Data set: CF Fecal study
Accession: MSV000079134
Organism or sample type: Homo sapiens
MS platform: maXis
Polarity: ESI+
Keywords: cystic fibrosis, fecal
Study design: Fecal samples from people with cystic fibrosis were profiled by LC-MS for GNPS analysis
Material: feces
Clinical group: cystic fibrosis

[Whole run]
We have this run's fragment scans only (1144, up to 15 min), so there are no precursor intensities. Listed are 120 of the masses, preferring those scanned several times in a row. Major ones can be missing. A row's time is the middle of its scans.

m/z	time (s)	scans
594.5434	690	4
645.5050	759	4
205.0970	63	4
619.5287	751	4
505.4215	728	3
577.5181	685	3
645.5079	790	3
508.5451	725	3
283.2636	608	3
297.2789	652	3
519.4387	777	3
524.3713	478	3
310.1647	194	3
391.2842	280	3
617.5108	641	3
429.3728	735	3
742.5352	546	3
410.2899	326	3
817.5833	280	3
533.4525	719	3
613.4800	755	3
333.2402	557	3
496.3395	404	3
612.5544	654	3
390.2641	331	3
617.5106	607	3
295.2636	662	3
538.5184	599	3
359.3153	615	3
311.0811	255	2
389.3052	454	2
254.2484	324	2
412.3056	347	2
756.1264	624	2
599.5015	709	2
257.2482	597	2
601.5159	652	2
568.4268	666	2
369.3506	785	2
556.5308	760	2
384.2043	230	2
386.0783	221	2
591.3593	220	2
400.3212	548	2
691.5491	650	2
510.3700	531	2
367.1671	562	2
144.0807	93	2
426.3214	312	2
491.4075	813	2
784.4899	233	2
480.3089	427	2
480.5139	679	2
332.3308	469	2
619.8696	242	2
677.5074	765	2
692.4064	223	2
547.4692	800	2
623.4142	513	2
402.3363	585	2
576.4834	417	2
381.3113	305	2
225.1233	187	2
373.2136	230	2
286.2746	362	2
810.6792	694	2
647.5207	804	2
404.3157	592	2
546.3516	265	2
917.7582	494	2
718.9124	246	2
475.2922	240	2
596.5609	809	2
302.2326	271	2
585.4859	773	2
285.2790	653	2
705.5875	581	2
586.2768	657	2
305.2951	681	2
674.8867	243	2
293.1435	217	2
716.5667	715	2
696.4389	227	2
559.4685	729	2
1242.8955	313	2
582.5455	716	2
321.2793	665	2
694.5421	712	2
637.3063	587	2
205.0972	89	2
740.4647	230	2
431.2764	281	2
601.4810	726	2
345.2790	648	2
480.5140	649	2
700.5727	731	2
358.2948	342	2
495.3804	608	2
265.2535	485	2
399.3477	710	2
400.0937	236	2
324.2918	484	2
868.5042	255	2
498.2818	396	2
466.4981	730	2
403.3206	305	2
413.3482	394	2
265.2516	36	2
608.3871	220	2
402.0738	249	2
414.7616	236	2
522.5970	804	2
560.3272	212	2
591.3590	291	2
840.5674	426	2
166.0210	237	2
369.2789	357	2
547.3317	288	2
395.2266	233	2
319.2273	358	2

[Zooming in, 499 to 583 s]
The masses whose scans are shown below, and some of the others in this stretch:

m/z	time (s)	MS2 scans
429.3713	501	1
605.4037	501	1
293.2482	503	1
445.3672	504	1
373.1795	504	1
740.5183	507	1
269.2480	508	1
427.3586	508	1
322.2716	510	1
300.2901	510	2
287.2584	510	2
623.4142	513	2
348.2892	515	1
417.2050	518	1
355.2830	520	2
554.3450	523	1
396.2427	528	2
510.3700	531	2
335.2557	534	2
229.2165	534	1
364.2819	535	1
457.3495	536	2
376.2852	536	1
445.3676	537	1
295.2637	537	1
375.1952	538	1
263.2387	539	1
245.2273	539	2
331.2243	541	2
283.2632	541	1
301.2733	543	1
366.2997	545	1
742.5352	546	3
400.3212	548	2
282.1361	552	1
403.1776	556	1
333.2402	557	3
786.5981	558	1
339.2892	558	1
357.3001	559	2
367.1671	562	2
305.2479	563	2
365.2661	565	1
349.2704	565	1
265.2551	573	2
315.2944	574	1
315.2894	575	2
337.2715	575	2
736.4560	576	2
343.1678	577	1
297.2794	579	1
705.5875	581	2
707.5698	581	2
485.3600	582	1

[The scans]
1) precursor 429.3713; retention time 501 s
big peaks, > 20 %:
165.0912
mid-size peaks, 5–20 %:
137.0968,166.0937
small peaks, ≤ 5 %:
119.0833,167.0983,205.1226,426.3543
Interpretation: Likely formula C29H48O2 ([M+H]+, ion C29H49O2+). Class: Prenol lipids.
Annotated peaks: 137.0968: C9H13O+; 165.0912: C10H13O2+; 205.1226: C13H17O2+
Candidates for C29H48O2 [M+H]+, with the chance of each: Cc1c(C)c2c(c(C)c1O)CCC(C)(C=CCC(C)CCCC(C)CCCC(C)C)O2: 0.19; Cc1c(C)c2c(c(C)c1O)CCC(C)(CCCC(C)CCCC(C)CCC1CC1C)O2: 0.05; C=C(C)C(CCC(C)CCCC(C)C)CCC1(C)CCc2c(C)c(O)c(C)c(C)c2O1: 0.04; CCCCCCCCCCCCCC=CCC1(C)CCc2c(C)c(O)c(C)c(C)c2O1: 0.03; something else: 0.69

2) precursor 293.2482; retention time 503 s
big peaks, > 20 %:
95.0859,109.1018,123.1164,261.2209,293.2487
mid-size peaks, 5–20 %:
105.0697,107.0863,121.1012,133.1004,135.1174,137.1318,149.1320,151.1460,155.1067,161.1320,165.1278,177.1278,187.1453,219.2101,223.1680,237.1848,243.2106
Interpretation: The ion is C19H33O2+.
Annotated peaks: 95.0859: C7H11+; 105.0697: C8H9+; 107.0863: C8H11+; 109.1018: C8H13+; 121.1012: C9H13+; 123.1164: C9H15+; 133.1004: C10H13+; 135.1174: C10H15+; 137.1318: C10H17+; 149.1320: C11H17+; 155.1067: C9H15O2+; 161.1320: C12H17+; 165.1278: C11H17O+; 177.1278: C12H17O+; 219.2101: C16H27+ (C3H6O2 lost); 223.1680: C14H23O2+ (C5H10 lost); 237.1848: C15H25O2+ (C4H8 lost); 243.2106: C18H27+; 261.2209: C18H29O+ (CH4O lost); 293.2487: C19H33O2+ precursor

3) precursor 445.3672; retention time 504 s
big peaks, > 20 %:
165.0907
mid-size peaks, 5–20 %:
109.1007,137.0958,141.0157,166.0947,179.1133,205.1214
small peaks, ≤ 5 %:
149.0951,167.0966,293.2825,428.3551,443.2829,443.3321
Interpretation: Likely formula C29H48O3 ([M+H]+, ion C29H49O3+). Class: Prenol lipids.
Annotated peaks: 109.1007: C8H13+; 137.0958: C9H13O+; 165.0907: C10H13O2+; 205.1214: C13H17O2+
Candidates for C29H48O3 [M+H]+, with the chance of each: Cc1c(C)c2c(c(C)c1O)CCC(C)(CCCC(C)CCCC(C)CCCC(C)C=O)O2 (in silico): 0.09; Cc1c(C)c2c(c(C)c1O)CCC(C)(CCCC(C)CCCC(C)CCCC1(C)CO1)O2 (in silico): 0.04; Cc1c(C)c2c(c(C)c1O)CC(=O)C(C)(CCCC(C)CCCC(C)CCCC(C)C)O2: 0.03; something else: 0.84

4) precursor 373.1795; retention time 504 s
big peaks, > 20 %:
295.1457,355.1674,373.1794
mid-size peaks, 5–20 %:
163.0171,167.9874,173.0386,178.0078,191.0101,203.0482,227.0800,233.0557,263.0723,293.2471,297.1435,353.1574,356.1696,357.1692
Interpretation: Mass differences fit H2O to 355.1674. Tentative formulas, best first: C17H29N2O5S+, score 0.36.

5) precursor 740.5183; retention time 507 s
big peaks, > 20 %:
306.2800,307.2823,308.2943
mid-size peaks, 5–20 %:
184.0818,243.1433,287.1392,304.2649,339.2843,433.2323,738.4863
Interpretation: [M+H]+ of C41H74NO8P; a weak lead is LNAPE 18:2/N-18:2, CCCCCC=CCC=CCCCCCCCC(=O)NCCOP(=O)(O)OCC(O)COC(=O)CCCCCCCC=CCC=CCCCCC or something close to it.
Annotated peaks: 287.1392: C14H24O4P+; 304.2649: C20H34NO+; 306.2800: C20H36NO+; 308.2943: C20H38NO+; 433.2323: C21H38O7P+

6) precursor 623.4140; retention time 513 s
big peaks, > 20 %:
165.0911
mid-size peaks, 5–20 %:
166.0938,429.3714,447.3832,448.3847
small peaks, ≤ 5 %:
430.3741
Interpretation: Likely formula C35H58O9 ([M+H]+, ion C35H59O9+). Class: Prenol lipids.
Annotated peaks: 165.0911: C10H13O2+; 429.3714: C29H49O2+; 447.3832: C29H51O3+

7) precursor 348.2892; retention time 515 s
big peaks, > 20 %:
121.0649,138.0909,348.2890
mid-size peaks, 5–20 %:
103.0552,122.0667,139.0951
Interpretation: The ion is C22H38NO2+. Class: Phenols.
Annotated peaks: 103.0552: C8H7+; 121.0649: C8H9O+; 138.0909: C8H12NO+; 348.2890: C22H38NO2+ precursor

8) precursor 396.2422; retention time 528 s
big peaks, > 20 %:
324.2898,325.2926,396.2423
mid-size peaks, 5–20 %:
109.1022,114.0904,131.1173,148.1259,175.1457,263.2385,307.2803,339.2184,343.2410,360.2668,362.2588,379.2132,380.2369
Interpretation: Mass differences fit HCl to 360.2668. Small ions: 109.1022 C8H13+.

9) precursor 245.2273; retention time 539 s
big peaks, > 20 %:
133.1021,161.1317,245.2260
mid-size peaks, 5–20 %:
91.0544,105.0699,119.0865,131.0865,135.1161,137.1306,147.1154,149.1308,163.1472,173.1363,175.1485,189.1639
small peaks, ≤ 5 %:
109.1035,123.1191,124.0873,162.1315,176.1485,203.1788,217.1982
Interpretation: The ion is C18H29+. May be an in-source fragment.
Annotated peaks: 91.0544: C7H7+; 105.0699: C8H9+; 119.0865: C9H11+; 131.0865: C10H11+; 133.1021: C10H13+; 135.1161: C10H15+; 161.1317: C12H17+ (C6H12 lost); 163.1472: C12H19+ (C6H10 lost); 175.1485: C13H19+ (C5H10 lost); 189.1639: C14H21+ (C4H8 lost); 203.1788: C15H23+ (C3H6 lost); 245.2260: C18H29+ precursor

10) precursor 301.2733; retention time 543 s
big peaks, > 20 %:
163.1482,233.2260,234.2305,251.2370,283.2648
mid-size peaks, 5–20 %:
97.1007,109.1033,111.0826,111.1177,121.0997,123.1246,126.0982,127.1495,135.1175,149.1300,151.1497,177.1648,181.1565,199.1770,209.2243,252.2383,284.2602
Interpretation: Likely formula C18H36O3 ([M+H]+, ion C18H37O3+). Class: Fatty Acyls.
Annotated peaks: 97.1007: C7H13+; 111.1177: C8H15+; 135.1175: C10H15+; 163.1482: C12H19+; 233.2260: C17H29+; 251.2370: C17H31O+; 283.2648: C18H35O2+ (H2O lost)
Candidates for C18H36O3 [M+H]+, with the chance of each: methyl 9-hydroxyheptadecanoate, CCCCCCCCC(O)CCCCCCCC(=O)OC: 0.15; methyl 12-hydroxyheptadecanoate, CCCCCC(O)CCCCCCCCCCC(=O)OC: 0.15; methyl 10-hydroxyheptadecanoate, CCCCCCCC(O)CCCCCCCCC(=O)OC: 0.08; methyl 8-hydroxyheptadecanoate, CCCCCCCCCC(O)CCCCCCC(=O)OC: 0.08; something else: 0.54

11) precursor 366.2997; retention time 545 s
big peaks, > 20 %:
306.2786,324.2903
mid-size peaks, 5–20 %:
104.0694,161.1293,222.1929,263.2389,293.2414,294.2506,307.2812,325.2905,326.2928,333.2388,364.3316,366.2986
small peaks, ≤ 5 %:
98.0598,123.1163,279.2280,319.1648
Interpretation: Mass differences fit C2H2O to 324.2903, C2H4O2 to 306.2786. Tentative formulas, best first: C22H40NO3+, score 0.51. If right, neutral C22H39NO3, [M+H]+. If C22H40NO3+: fragment formulas: 324.2903 C20H38NO2+, 306.2786 C20H36NO+, 104.0694 C4H10NO2+.

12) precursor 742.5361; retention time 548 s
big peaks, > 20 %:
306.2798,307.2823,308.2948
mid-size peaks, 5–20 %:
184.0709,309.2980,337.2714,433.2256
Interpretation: Ion formula probably C41H77NO8P+. Class: Glycerophospholipids.
Annotated peaks: 306.2798: C20H36NO+; 308.2948: C20H38NO+; 337.2714: C21H37O3+

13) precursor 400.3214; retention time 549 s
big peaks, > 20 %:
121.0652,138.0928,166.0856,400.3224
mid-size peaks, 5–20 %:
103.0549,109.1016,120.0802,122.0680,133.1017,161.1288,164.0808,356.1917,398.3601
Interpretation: Likely formula C26H41NO2 ([M+H]+, ion C26H42NO2+).
Annotated peaks: 103.0549: C8H7+; 109.1016: C8H13+; 120.0802: C8H10N+; 121.0652: C8H9O+; 133.1017: C10H13+; 166.0856: C9H12NO2+; 400.3224: C26H42NO2+ precursor

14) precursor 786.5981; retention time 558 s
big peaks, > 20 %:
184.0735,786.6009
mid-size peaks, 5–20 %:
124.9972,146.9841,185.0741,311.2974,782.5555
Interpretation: The ion is C44H85NO8P+. Class: Glycerophospholipids.
Annotated peaks: 146.9841: C4H4O4P+; 184.0735: C5H15NO4P+; 786.6009: C44H85NO8P+ precursor

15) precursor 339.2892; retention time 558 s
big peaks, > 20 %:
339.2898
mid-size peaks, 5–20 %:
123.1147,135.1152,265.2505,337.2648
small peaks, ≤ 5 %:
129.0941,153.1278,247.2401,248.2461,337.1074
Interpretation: The ion is C21H39O3+. A better scan would help confirm this.

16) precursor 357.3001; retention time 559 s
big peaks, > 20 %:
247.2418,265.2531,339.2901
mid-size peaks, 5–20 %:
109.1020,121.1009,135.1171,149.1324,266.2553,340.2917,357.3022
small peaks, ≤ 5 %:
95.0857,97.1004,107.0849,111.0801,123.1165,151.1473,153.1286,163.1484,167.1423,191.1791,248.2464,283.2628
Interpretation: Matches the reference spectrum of MG 18:1: C21H40O4, ion [M+H]+. Double-bond position and branching are not determined. (monoacylglycerol).
Annotated peaks: 95.0857: C7H11+; 97.1004: C7H13+; 107.0849: C8H11+; 109.1020: C8H13+; 111.0801: C7H11O+; 121.1009: C9H13+; 123.1165: C9H15+; 135.1171: C10H15+; 149.1324: C11H17+; 151.1473: C11H19+; 163.1484: C12H19+; 167.1423: C11H19O+; 191.1791: C14H23+; 247.2418: C18H31+; 265.2531: C18H33O+ (C3H8O3 lost); 283.2628: C18H35O2+ (C3H6O2 lost); 339.2901: C21H39O3+ (H2O lost); 357.3022: C21H41O4+ precursor

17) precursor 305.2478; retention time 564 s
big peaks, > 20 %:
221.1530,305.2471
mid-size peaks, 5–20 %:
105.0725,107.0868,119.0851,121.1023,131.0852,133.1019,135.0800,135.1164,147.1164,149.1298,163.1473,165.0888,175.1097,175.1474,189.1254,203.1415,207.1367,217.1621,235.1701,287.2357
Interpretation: The ion is C20H33O2+.
Annotated peaks: 119.0851: C9H11+; 121.1023: C9H13+; 131.0852: C10H11+; 133.1019: C10H13+; 135.0800: C9H11O+; 135.1164: C10H15+; 147.1164: C11H15+; 163.1473: C12H19+; 175.1474: C13H19+; 203.1415: C14H19O+; 207.1367: C13H19O2+ (C7H14 lost); 221.1530: C14H21O2+ (C6H12 lost); 235.1701: C15H23O2+ (C5H10 lost); 287.2357: C20H31O+ (H2O lost); 305.2471: C20H33O2+ precursor

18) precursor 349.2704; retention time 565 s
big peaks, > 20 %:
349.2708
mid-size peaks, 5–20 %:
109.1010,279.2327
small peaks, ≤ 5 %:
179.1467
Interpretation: Ion formula probably C20H38NaO3+. Another ion of the same compound would help confirm this.
Annotated peaks: 109.1010: C8H13+; 279.2327: C18H31O2+; 349.2708: C20H38NaO3+ precursor

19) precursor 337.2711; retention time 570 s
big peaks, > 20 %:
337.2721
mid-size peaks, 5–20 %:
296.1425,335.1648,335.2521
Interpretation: Ion formula probably C21H37O3+. A better scan would help confirm this.

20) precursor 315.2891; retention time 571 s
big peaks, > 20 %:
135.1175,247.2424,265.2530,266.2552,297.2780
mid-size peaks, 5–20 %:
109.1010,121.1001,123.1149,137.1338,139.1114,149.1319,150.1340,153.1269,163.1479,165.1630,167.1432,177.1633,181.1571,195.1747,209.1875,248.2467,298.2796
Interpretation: Likely formula C19H38O3 ([M+H]+, ion C19H39O3+). Class: Fatty Acyls.
Annotated peaks: 109.1010: C8H13+; 121.1001: C9H13+; 135.1175: C10H15+; 139.1114: C9H15O+; 149.1319: C11H17+; 153.1269: C10H17O+; 163.1479: C12H19+; 165.1630: C12H21+; 167.1432: C11H19O+; 247.2424: C18H31+; 265.2530: C18H33O+; 297.2780: C19H37O2+ (H2O lost)
Candidates for C19H38O3 [M+H]+, with the chance of each: methyl 10-hydroxyoctadecanoate, CCCCCCCCC(O)CCCCCCCCC(=O)OC: 0.15; methyl 11-hydroxyoctadecanoate, CCCCCCCC(O)CCCCCCCCCC(=O)OC: 0.11; Methyl 12-hydroxyoctadecanoate, CCCCCCC(O)CCCCCCCCCCC(=O)OC: 0.09; methyl 13-hydroxyoctadecanoate, CCCCCC(O)CCCCCCCCCCCC(=O)OC: 0.09; methyl (9R)-9-hydroxyoctadecanoate, CCCCCCCCCC(O)CCCCCCCC(=O)OC: 0.09; something else: 0.47

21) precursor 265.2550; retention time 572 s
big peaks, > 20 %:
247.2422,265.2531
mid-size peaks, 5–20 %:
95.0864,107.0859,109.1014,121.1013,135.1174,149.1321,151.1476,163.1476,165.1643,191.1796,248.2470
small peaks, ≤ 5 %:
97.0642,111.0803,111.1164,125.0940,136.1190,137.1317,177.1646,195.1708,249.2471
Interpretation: Small ions: 165.1643 C12H21+, 135.1174 C10H15+, 107.0859 C8H11+, 95.0864 C7H11+.

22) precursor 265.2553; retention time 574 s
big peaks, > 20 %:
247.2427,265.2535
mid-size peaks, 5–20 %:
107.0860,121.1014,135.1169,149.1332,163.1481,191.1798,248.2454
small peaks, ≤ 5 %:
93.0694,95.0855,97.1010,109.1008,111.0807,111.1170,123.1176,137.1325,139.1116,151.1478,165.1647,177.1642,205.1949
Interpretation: Small ions: 165.1647 C12H21+, 149.1332 C11H17+.

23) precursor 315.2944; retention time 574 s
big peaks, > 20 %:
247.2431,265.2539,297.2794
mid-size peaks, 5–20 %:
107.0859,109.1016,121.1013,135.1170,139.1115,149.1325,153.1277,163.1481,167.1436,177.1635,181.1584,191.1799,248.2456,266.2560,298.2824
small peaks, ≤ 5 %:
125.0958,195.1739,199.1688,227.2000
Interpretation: Small ions: 109.1016 C8H13+, 107.0859 C8H11+.

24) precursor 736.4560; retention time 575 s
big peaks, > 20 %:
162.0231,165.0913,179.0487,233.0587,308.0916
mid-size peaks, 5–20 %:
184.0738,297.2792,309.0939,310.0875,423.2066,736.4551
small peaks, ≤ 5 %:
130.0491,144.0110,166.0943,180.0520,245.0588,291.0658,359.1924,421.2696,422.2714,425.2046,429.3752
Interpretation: Likely formula C39H65N3O8S ([M+H]+, ion C39H66N3O8S+).
Annotated peaks: 144.0110: C5H6NO2S+; 165.0913: C10H13O2+; 297.2792: C19H37O2+; 423.2066: C19H35O8S+; 736.4551: C39H66N3O8S+ precursor

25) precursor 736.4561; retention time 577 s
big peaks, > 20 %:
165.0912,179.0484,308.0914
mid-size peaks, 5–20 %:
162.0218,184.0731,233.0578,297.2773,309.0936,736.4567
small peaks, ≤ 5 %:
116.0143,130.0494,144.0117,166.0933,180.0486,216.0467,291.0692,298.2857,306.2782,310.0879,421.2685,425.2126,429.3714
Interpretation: Likely formula C39H65N3O8S ([M+H]+, ion C39H66N3O8S+).
Annotated peaks: 162.0218: C5H8NO3S+; 165.0912: C10H13O2+; 180.0486: C9H10NOS+; 233.0578: C8H13N2O4S+; 736.4567: C39H66N3O8S+ precursor

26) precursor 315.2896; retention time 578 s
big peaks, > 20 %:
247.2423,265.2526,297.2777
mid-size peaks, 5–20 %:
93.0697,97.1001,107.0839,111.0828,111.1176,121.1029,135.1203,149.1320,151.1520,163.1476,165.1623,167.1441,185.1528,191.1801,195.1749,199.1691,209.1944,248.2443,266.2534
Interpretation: Likely formula C19H38O3 ([M+H]+, ion C19H39O3+). Class: Fatty Acyls.
Annotated peaks: 93.0697: C7H9+; 97.1001: C7H13+; 111.1176: C8H15+; 149.1320: C11H17+; 163.1476: C12H19+; 167.1441: C11H19O+; 185.1528: C11H21O2+; 199.1691: C12H23O2+; 247.2423: C18H31+; 265.2526: C18H33O+; 297.2777: C19H37O2+ (H2O lost)
Candidates for C19H38O3 [M+H]+, with the chance of each: methyl 10-hydroxyoctadecanoate, CCCCCCCCC(O)CCCCCCCCC(=O)OC: 0.15; methyl 11-hydroxyoctadecanoate, CCCCCCCC(O)CCCCCCCCCC(=O)OC: 0.11; Methyl 12-hydroxyoctadecanoate, CCCCCCC(O)CCCCCCCCCCC(=O)OC: 0.09; methyl 13-hydroxyoctadecanoate, CCCCCC(O)CCCCCCCCCCCC(=O)OC: 0.09; methyl (9R)-9-hydroxyoctadecanoate, CCCCCCCCCC(O)CCCCCCCC(=O)OC: 0.09; something else: 0.47

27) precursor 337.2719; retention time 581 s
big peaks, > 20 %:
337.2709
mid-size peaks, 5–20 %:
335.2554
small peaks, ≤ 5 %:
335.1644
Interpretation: Elutes with scan 20, and together they fit one molecule, C19H38O3, as [M+H]+ there and [M+Na]+ here. Going by this scan only: Ion formula probably C21H37O3+. A better scan would help confirm this.

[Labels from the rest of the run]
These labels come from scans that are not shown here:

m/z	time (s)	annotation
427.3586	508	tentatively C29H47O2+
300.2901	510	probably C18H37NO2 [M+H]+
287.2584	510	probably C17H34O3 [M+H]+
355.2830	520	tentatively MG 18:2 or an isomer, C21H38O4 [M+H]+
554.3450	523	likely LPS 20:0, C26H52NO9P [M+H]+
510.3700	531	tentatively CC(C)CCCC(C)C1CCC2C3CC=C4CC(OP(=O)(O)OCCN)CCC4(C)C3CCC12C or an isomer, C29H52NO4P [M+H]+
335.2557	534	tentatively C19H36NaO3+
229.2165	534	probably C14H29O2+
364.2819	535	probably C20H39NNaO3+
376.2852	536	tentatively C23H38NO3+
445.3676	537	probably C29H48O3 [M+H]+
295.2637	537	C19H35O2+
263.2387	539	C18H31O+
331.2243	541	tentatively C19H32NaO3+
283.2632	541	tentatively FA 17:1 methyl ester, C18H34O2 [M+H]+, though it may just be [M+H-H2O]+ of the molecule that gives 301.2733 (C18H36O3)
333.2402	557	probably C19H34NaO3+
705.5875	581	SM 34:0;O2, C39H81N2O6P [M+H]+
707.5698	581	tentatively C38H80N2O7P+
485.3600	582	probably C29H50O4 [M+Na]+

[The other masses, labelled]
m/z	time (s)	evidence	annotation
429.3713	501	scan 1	probably C29H48O2 [M+H]+
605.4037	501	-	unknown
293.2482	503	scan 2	C19H33O2+
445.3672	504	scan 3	probably C29H48O3 [M+H]+
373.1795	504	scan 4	unknown
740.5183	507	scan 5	tentatively LNAPE 18:2/N-18:2 or an isomer, C41H74NO8P [M+H]+
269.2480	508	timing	probably [M+H-H2O]+ of the molecule that gives 287.2584 (C17H34O3)
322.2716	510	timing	probably [M+Na]+ of the molecule that gives 300.2901 (C18H37NO2)
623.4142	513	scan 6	probably C35H58O9 [M+H]+
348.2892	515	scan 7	C22H38NO2+
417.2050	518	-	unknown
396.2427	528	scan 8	unknown
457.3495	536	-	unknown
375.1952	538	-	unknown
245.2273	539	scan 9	C18H29+
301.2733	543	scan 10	probably C18H36O3 [M+H]+
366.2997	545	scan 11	unknown
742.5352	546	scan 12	tentatively C41H77NO8P+
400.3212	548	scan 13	probably C26H41NO2 [M+H]+
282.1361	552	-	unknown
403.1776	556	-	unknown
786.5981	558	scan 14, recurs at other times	C44H85NO8P+ (perhaps background, or a peak's tail)
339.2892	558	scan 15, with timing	probably [M+H-H2O]+ of the molecule that gives 357.3001 (putatively MG 18:1)
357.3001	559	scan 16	putatively MG 18:1, C21H40O4 [M+H]+
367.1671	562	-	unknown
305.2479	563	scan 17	C20H33O2+
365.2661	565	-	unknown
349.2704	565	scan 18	tentatively C20H38NaO3+
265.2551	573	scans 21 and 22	unknown
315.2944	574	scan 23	unknown
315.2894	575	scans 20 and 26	probably C19H38O3 [M+H]+
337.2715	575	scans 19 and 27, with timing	tentatively C21H37O3+, though it may just be [M+Na]+ of the molecule that gives 315.2894 (C19H38O3)
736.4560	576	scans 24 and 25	probably C39H65N3O8S [M+H]+
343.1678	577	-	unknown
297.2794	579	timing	probably [M+H-H2O]+ of the molecule that gives 315.2894 (C19H38O3)

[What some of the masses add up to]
- At 510 s, 2 masses probably come from one molecule, C18H37NO2: 300.2901 [M+H]+ and 322.2716 [M+Na]+.
- At 510 s, 2 masses probably come from one molecule, C17H34O3: 287.2584 [M+H]+ and 269.2480 [M+H-H2O]+.
- At 559 s, 2 masses probably come from one molecule, putatively MG 18:1 (C21H40O4): 357.3001 [M+H]+ and 339.2892 [M+H-H2O]+.
- At 575 s, 2 masses probably come from one molecule, C19H38O3: 315.2894 [M+H]+ and 297.2794 [M+H-H2O]+.